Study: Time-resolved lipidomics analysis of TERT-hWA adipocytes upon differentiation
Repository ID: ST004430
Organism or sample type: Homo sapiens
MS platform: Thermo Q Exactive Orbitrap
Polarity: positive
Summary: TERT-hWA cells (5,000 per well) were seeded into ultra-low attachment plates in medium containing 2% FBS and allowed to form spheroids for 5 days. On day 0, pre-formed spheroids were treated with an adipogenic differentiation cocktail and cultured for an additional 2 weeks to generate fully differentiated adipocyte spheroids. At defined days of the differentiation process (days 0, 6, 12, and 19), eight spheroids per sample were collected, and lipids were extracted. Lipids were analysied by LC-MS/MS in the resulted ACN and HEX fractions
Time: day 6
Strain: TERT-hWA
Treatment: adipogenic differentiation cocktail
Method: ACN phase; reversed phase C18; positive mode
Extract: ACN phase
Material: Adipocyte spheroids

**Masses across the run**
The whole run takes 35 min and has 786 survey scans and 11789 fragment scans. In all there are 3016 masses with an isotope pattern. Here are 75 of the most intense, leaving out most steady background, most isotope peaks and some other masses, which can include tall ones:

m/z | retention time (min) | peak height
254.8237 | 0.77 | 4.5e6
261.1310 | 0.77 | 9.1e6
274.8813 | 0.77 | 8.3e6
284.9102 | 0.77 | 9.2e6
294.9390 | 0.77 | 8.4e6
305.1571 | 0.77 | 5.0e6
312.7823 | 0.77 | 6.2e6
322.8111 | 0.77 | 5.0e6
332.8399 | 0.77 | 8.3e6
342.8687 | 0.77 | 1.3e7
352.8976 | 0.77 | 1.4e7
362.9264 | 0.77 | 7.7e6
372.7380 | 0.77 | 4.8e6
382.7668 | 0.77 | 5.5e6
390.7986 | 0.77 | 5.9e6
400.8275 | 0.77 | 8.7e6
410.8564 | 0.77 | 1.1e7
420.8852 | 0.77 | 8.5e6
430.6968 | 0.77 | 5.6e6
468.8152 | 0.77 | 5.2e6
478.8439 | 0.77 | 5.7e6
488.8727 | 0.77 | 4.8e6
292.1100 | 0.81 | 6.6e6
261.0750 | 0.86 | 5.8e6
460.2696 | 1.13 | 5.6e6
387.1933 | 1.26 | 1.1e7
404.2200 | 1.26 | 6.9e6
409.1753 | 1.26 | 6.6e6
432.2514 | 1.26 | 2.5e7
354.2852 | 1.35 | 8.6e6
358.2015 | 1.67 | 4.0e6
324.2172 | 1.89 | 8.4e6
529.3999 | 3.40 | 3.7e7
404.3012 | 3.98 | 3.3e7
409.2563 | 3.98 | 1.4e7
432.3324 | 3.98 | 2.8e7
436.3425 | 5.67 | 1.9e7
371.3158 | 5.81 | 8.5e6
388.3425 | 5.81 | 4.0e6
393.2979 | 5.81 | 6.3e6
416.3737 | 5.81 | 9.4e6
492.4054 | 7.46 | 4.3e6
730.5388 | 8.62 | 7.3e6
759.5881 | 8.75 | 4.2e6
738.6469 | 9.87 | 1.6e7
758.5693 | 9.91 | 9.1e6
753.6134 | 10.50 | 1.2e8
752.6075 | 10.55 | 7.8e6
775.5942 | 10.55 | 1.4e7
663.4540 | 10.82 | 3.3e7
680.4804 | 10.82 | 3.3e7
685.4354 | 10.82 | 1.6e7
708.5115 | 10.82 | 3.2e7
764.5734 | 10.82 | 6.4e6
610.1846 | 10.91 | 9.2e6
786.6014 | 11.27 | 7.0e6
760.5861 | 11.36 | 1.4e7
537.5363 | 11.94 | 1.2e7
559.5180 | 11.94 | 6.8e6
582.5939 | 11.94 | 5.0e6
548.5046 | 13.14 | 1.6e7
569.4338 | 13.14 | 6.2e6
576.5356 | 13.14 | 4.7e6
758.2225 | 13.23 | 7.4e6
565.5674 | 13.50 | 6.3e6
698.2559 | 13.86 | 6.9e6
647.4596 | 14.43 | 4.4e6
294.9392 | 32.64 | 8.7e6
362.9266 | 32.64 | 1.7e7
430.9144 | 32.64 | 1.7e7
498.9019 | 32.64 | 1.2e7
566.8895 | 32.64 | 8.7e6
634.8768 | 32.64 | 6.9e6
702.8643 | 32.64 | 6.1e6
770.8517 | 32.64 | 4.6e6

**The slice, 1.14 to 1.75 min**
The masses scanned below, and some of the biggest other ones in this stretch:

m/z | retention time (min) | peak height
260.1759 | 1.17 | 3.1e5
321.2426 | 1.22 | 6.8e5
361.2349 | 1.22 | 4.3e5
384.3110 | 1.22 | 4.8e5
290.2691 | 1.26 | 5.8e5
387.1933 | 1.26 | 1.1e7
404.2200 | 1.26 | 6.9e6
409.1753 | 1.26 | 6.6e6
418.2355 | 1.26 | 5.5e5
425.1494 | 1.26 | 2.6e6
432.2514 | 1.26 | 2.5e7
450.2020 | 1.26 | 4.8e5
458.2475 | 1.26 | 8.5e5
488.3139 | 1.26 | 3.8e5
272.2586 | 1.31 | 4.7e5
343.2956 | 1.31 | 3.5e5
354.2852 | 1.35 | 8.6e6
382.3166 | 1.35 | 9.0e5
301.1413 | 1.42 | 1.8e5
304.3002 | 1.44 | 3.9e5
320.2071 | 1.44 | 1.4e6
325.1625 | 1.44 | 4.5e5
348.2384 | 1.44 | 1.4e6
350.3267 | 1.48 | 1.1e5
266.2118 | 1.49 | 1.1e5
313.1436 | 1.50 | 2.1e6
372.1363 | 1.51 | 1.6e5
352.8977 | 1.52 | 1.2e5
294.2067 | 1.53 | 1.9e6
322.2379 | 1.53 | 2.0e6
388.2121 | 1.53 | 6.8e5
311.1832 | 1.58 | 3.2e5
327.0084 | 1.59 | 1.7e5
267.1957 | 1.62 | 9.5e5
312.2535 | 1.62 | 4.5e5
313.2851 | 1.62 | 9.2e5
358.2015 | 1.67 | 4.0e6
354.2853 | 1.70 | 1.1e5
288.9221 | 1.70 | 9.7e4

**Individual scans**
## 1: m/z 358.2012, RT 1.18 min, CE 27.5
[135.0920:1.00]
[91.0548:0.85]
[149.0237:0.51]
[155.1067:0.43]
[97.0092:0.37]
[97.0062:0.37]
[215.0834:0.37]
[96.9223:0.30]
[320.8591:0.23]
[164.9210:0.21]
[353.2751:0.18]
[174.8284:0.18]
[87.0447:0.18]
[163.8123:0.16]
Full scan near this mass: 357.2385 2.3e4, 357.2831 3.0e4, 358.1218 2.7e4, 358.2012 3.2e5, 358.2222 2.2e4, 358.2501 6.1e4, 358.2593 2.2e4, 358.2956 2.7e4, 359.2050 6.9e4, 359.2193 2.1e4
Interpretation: Ion formula probably C21H28NO4+. A better scan would help confirm this.

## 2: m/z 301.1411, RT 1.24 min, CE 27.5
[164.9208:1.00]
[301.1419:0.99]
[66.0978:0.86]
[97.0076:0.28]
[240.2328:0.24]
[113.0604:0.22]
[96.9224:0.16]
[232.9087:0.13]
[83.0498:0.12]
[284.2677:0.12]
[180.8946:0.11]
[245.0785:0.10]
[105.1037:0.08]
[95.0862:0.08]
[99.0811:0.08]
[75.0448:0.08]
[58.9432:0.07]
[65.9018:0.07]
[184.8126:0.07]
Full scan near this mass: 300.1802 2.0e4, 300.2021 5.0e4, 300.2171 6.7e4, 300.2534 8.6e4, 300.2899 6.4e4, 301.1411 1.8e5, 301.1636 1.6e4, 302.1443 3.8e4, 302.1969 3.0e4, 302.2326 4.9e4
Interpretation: Ion formula probably C16H22NaO4+. A better scan would help confirm this. Much of the strong signal is not assigned to this ion.

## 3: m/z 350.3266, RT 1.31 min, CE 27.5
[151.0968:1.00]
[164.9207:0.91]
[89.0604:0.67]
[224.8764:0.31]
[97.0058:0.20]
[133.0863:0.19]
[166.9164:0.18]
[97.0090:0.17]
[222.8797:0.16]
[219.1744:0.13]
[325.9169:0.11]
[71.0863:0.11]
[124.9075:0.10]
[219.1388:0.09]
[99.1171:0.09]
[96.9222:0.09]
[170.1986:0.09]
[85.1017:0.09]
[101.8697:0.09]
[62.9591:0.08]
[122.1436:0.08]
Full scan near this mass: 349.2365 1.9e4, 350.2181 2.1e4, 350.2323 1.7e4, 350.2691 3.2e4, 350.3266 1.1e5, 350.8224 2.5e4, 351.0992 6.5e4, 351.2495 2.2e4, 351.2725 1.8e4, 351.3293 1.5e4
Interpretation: Ion formula probably C19H44NO4+. A better scan would help confirm this. Much of the strong signal is not assigned to this ion. The spectrum may be mixed.

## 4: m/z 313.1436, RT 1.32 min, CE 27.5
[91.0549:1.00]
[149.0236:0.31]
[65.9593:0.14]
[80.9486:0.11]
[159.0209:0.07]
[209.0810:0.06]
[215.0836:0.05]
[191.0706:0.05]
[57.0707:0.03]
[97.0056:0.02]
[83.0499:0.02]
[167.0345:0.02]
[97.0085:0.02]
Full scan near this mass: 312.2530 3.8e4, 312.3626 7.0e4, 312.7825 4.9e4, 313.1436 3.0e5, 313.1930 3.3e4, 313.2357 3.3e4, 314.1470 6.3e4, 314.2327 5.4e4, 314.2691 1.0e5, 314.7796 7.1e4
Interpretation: [M+H]+ of C19H20O4; probably Benzyl butyl phthalate, CCCCOC(=O)c1ccccc1C(=O)OCc1ccccc1 or a near isomer. Confidence 0.82.
Fragment ions: m/z 91.0549 C7H7+; m/z 149.0236 C8H5O3+; m/z 191.0706 C11H11O3+; m/z 209.0810 C11H13O4+

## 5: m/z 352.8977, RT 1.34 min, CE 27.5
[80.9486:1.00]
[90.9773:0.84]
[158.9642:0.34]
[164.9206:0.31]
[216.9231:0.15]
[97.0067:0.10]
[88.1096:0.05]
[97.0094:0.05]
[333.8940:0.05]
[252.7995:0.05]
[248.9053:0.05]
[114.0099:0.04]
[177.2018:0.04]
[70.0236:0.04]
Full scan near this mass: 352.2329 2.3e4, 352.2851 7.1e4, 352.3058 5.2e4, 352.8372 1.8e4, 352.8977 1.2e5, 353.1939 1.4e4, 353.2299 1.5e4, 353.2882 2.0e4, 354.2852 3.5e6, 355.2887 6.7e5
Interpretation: Reads as inorganic or metal-containing ion. Confidence 0.80.

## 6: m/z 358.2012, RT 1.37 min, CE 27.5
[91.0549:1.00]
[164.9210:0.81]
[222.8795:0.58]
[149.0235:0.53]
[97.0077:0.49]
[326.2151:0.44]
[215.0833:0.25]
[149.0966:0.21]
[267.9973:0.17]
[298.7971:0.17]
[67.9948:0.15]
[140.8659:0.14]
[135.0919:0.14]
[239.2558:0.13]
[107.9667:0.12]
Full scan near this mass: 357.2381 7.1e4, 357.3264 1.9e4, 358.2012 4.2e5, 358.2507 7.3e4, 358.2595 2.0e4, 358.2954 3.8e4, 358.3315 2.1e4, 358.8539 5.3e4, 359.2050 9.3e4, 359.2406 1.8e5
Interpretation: Ion formula probably C21H28NO4+. A better scan would help confirm this. Much of the strong signal is not assigned to this ion.

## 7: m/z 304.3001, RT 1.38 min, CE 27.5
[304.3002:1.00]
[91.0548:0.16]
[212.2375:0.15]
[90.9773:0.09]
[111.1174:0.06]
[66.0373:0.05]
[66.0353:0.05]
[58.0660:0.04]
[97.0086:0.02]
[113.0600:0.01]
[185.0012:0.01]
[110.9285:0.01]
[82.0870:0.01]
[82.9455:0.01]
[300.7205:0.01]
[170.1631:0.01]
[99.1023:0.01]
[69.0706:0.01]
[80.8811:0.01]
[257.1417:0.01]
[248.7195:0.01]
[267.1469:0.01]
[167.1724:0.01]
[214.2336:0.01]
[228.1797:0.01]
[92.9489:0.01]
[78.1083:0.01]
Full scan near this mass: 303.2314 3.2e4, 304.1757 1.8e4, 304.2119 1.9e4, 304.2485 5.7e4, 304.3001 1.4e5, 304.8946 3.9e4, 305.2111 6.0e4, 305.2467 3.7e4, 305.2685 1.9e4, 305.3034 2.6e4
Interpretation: Ion formula C21H38N+; adduct and structure open. Confidence 0.99.
Fragment ions: m/z 58.0660 C3H8N+; m/z 69.0706 C5H9+; m/z 91.0548 C7H7+; m/z 111.1174 C8H15+; m/z 212.2375 C14H30N+ loss of C7H8; m/z 304.3002 precursor

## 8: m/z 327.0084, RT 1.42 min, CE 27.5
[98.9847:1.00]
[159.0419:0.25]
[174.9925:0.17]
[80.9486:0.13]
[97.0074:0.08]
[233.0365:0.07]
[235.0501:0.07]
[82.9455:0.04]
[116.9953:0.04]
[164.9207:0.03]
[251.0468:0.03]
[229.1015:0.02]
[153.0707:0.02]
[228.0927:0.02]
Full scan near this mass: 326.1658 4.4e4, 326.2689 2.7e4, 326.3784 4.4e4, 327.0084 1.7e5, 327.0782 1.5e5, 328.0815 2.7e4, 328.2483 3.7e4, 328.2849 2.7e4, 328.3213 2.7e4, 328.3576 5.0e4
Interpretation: Ion formula probably C9H19Cl3O4P+. The spectrum may be mixed.

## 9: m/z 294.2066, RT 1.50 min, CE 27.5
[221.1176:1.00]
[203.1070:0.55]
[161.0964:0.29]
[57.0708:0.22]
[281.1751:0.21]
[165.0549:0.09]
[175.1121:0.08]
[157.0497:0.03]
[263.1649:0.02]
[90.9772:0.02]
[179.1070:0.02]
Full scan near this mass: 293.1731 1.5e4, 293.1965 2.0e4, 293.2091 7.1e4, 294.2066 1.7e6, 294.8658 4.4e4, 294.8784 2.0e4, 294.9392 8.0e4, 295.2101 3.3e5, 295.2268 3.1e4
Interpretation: Ion formula C17H28NO3+; adduct and structure open. Confidence 1.00. Likely class: Benzene and substituted derivatives.
Fragment ions: m/z 57.0708 C4H9+; m/z 161.0964 C11H13O+; m/z 165.0549 C9H9O3+; m/z 175.1121 C12H15O+; m/z 221.1176 C13H17O3+ loss of C4H11N

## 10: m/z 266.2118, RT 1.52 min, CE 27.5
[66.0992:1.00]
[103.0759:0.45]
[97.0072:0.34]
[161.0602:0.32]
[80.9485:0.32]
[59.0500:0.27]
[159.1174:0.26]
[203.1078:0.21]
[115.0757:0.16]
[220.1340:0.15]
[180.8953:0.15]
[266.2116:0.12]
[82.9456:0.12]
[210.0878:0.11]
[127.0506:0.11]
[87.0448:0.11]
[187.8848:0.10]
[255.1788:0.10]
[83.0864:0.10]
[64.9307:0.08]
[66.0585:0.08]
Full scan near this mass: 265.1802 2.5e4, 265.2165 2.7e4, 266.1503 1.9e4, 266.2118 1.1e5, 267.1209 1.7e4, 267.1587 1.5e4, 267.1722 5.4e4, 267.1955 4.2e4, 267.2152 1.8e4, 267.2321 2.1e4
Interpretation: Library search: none. No confident formula. By mass alone: 115.0757 C6H11O2+, 103.0759 C5H11O2+.

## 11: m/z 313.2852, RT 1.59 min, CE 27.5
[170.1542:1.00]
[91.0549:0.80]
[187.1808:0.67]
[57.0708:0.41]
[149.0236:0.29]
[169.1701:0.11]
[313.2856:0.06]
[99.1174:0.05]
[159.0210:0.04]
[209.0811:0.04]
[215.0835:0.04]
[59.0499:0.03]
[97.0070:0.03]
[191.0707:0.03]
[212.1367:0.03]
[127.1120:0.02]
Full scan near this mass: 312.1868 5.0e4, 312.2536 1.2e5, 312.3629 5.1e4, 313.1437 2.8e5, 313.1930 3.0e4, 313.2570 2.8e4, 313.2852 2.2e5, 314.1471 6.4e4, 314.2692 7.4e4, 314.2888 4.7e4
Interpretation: Likely formula C18H36N2O2 ([M+H]+, ion C18H37N2O2+). Confidence 0.98.
Fragment ions: m/z 57.0708 C4H9+; m/z 91.0549 C7H7+; m/z 99.1174 C7H15+; m/z 169.1701 C10H21N2+; m/z 170.1542 C10H20NO+; m/z 187.1808 C10H23N2O+; m/z 313.2856 precursor

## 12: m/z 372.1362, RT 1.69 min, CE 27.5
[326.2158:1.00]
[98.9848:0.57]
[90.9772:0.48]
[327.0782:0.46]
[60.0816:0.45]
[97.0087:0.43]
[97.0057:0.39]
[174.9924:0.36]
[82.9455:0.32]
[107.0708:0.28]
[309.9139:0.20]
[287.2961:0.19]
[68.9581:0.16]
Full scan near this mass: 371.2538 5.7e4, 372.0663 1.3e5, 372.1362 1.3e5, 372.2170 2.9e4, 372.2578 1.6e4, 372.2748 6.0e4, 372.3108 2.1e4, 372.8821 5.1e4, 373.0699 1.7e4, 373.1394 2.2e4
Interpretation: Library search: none. No confident formula. Precursor loses C2H7N to 327.0782. By mass alone: 107.0708 C4H11O3+. The spectrum may be mixed.

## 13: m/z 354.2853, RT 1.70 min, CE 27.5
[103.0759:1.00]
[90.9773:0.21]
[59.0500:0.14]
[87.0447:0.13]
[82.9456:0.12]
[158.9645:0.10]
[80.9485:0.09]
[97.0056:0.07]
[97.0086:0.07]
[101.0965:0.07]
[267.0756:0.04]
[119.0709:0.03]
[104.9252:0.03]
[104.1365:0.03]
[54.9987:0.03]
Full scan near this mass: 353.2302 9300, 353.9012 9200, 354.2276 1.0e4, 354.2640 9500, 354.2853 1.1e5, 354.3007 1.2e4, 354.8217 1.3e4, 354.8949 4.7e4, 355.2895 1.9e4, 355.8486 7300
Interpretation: Tentatively CCCCOCCOCCOCOCCOCCOCCCC (C17H36O6, [M+NH4]+). Confidence 0.60.
Ranked candidates for C17H36O6 [M+NH4]+: 60% CCCCOCCOCCOCOCCOCCOCCCC; 40% not listed
Fragment ions: m/z 59.0500 C3H7O+; m/z 87.0447 C4H7O2+; m/z 101.0965 C6H13O+; m/z 103.0759 C5H11O2+

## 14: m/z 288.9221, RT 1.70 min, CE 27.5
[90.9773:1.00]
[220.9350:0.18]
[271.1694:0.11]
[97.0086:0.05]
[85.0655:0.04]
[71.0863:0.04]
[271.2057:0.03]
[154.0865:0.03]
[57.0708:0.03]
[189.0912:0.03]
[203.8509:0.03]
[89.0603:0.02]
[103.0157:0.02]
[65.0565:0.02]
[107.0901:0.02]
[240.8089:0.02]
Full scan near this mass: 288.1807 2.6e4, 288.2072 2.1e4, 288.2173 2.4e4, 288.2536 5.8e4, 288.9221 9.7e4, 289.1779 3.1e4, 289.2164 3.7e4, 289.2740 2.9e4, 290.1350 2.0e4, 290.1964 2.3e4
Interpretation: Reads as inorganic or metal-containing ion. A better scan would help confirm this. Confidence 0.78. The spectrum may be mixed.

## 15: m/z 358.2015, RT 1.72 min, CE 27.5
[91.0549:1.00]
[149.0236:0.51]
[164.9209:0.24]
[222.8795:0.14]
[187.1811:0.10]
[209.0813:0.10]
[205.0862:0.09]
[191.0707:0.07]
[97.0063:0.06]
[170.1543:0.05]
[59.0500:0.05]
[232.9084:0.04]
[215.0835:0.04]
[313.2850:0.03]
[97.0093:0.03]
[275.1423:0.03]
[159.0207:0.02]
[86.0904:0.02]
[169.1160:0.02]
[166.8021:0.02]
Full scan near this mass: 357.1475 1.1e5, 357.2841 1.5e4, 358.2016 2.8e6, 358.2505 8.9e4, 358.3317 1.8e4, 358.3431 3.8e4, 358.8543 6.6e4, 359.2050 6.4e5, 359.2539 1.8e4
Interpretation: Likely formula C21H24O4 ([M+NH4]+, ion C21H28NO4+). Confidence 0.94.
Ranked candidates for C21H24O4 [M+NH4]+: 11% 1-O-butyl 2-O-(1-phenylpropyl) benzene-1,2-dicarboxylate, CCCCOC(=O)c1ccccc1C(=O)OC(CC)c1ccccc1; 6% 1-O-butyl 2-O-(3-phenylpropyl) benzene-1,2-dicarboxylate, CCCCOC(=O)c1ccccc1C(=O)OCCCc1ccccc1; 3% 1-O-butyl 3-O-(3-phenylpropyl) benzene-1,3-dicarboxylate, CCCCOC(=O)c1cccc(C(=O)OCCCc2ccccc2)c1; 80% not listed
Fragment ions: m/z 59.0500 C3H7O+; m/z 91.0549 C7H7+; m/z 149.0236 C8H5O3+; m/z 170.1543 C10H20NO+; m/z 191.0707 C11H11O3+; m/z 205.0862 C12H13O3+; m/z 209.0813 C11H13O4+

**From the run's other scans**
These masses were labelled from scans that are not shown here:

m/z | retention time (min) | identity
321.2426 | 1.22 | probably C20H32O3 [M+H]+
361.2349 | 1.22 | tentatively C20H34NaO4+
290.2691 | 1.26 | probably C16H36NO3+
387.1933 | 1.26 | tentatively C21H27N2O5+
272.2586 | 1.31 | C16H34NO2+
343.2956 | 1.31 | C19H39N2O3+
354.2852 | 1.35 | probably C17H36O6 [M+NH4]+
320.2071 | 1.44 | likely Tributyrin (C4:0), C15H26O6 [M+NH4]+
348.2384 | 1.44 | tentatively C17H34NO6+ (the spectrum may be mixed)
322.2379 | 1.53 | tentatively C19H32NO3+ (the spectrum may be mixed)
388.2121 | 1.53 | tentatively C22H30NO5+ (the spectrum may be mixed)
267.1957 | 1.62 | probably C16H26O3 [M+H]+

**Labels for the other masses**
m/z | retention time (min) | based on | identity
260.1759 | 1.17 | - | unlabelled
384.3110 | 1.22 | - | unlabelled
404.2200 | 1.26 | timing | probably [M+NH4]+ of the molecule that gives 387.1933 (tentatively C21H26N2O5)
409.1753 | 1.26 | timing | probably [M+Na]+ of the molecule that gives 387.1933 (tentatively C21H26N2O5)
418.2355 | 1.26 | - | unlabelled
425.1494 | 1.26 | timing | probably [M+K]+ of the molecule that gives 387.1933 (tentatively C21H26N2O5)
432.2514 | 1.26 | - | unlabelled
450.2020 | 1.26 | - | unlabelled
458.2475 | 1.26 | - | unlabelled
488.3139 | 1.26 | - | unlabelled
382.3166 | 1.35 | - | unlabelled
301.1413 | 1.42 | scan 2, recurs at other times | tentatively C16H22NaO4+ (the spectrum may be mixed) (perhaps background, or a peak's tail)
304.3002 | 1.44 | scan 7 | C21H38N+
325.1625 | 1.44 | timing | probably [M+Na]+ of the molecule that gives 320.2071 (likely Tributyrin (C4:0))
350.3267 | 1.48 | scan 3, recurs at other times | tentatively C19H44NO4+ (the spectrum may be mixed) (perhaps background, or a peak's tail)
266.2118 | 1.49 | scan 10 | unlabelled
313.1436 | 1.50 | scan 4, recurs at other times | likely Benzyl butyl phthalate or an isomer, C19H20O4 [M+H]+, usually a lab contaminant (perhaps background, or a peak's tail)
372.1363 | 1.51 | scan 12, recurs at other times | unlabelled (perhaps background, or a peak's tail)
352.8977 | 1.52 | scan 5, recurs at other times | probably an inorganic or metal-containing ion (perhaps background, or a peak's tail)
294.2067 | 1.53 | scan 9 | C17H28NO3+
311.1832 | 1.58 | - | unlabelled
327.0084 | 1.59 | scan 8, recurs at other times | tentatively C9H19Cl3O4P+ (the spectrum may be mixed) (perhaps background, or a peak's tail)
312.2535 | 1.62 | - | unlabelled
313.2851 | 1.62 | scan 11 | probably C18H36N2O2 [M+H]+
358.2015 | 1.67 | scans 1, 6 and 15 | probably C21H24O4 [M+NH4]+
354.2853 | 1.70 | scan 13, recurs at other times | tentatively CCCCOCCOCCOCOCCOCCOCCCC, C17H36O6 [M+NH4]+, usually a lab contaminant (perhaps background, or a peak's tail)
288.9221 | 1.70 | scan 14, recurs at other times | probably an inorganic or metal-containing ion (perhaps background, or a peak's tail)

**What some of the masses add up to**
- At 1.26 min, 4 masses probably come from one molecule, C21H26N2O5: 387.1933 [M+H]+, 409.1753 [M+Na]+, 404.2200 [M+NH4]+ and 425.1494 [M+K]+.
- At 1.44 min, 2 masses probably come from one molecule, likely Tributyrin (C4:0) (C15H26O6): 320.2071 [M+NH4]+ and 325.1625 [M+Na]+.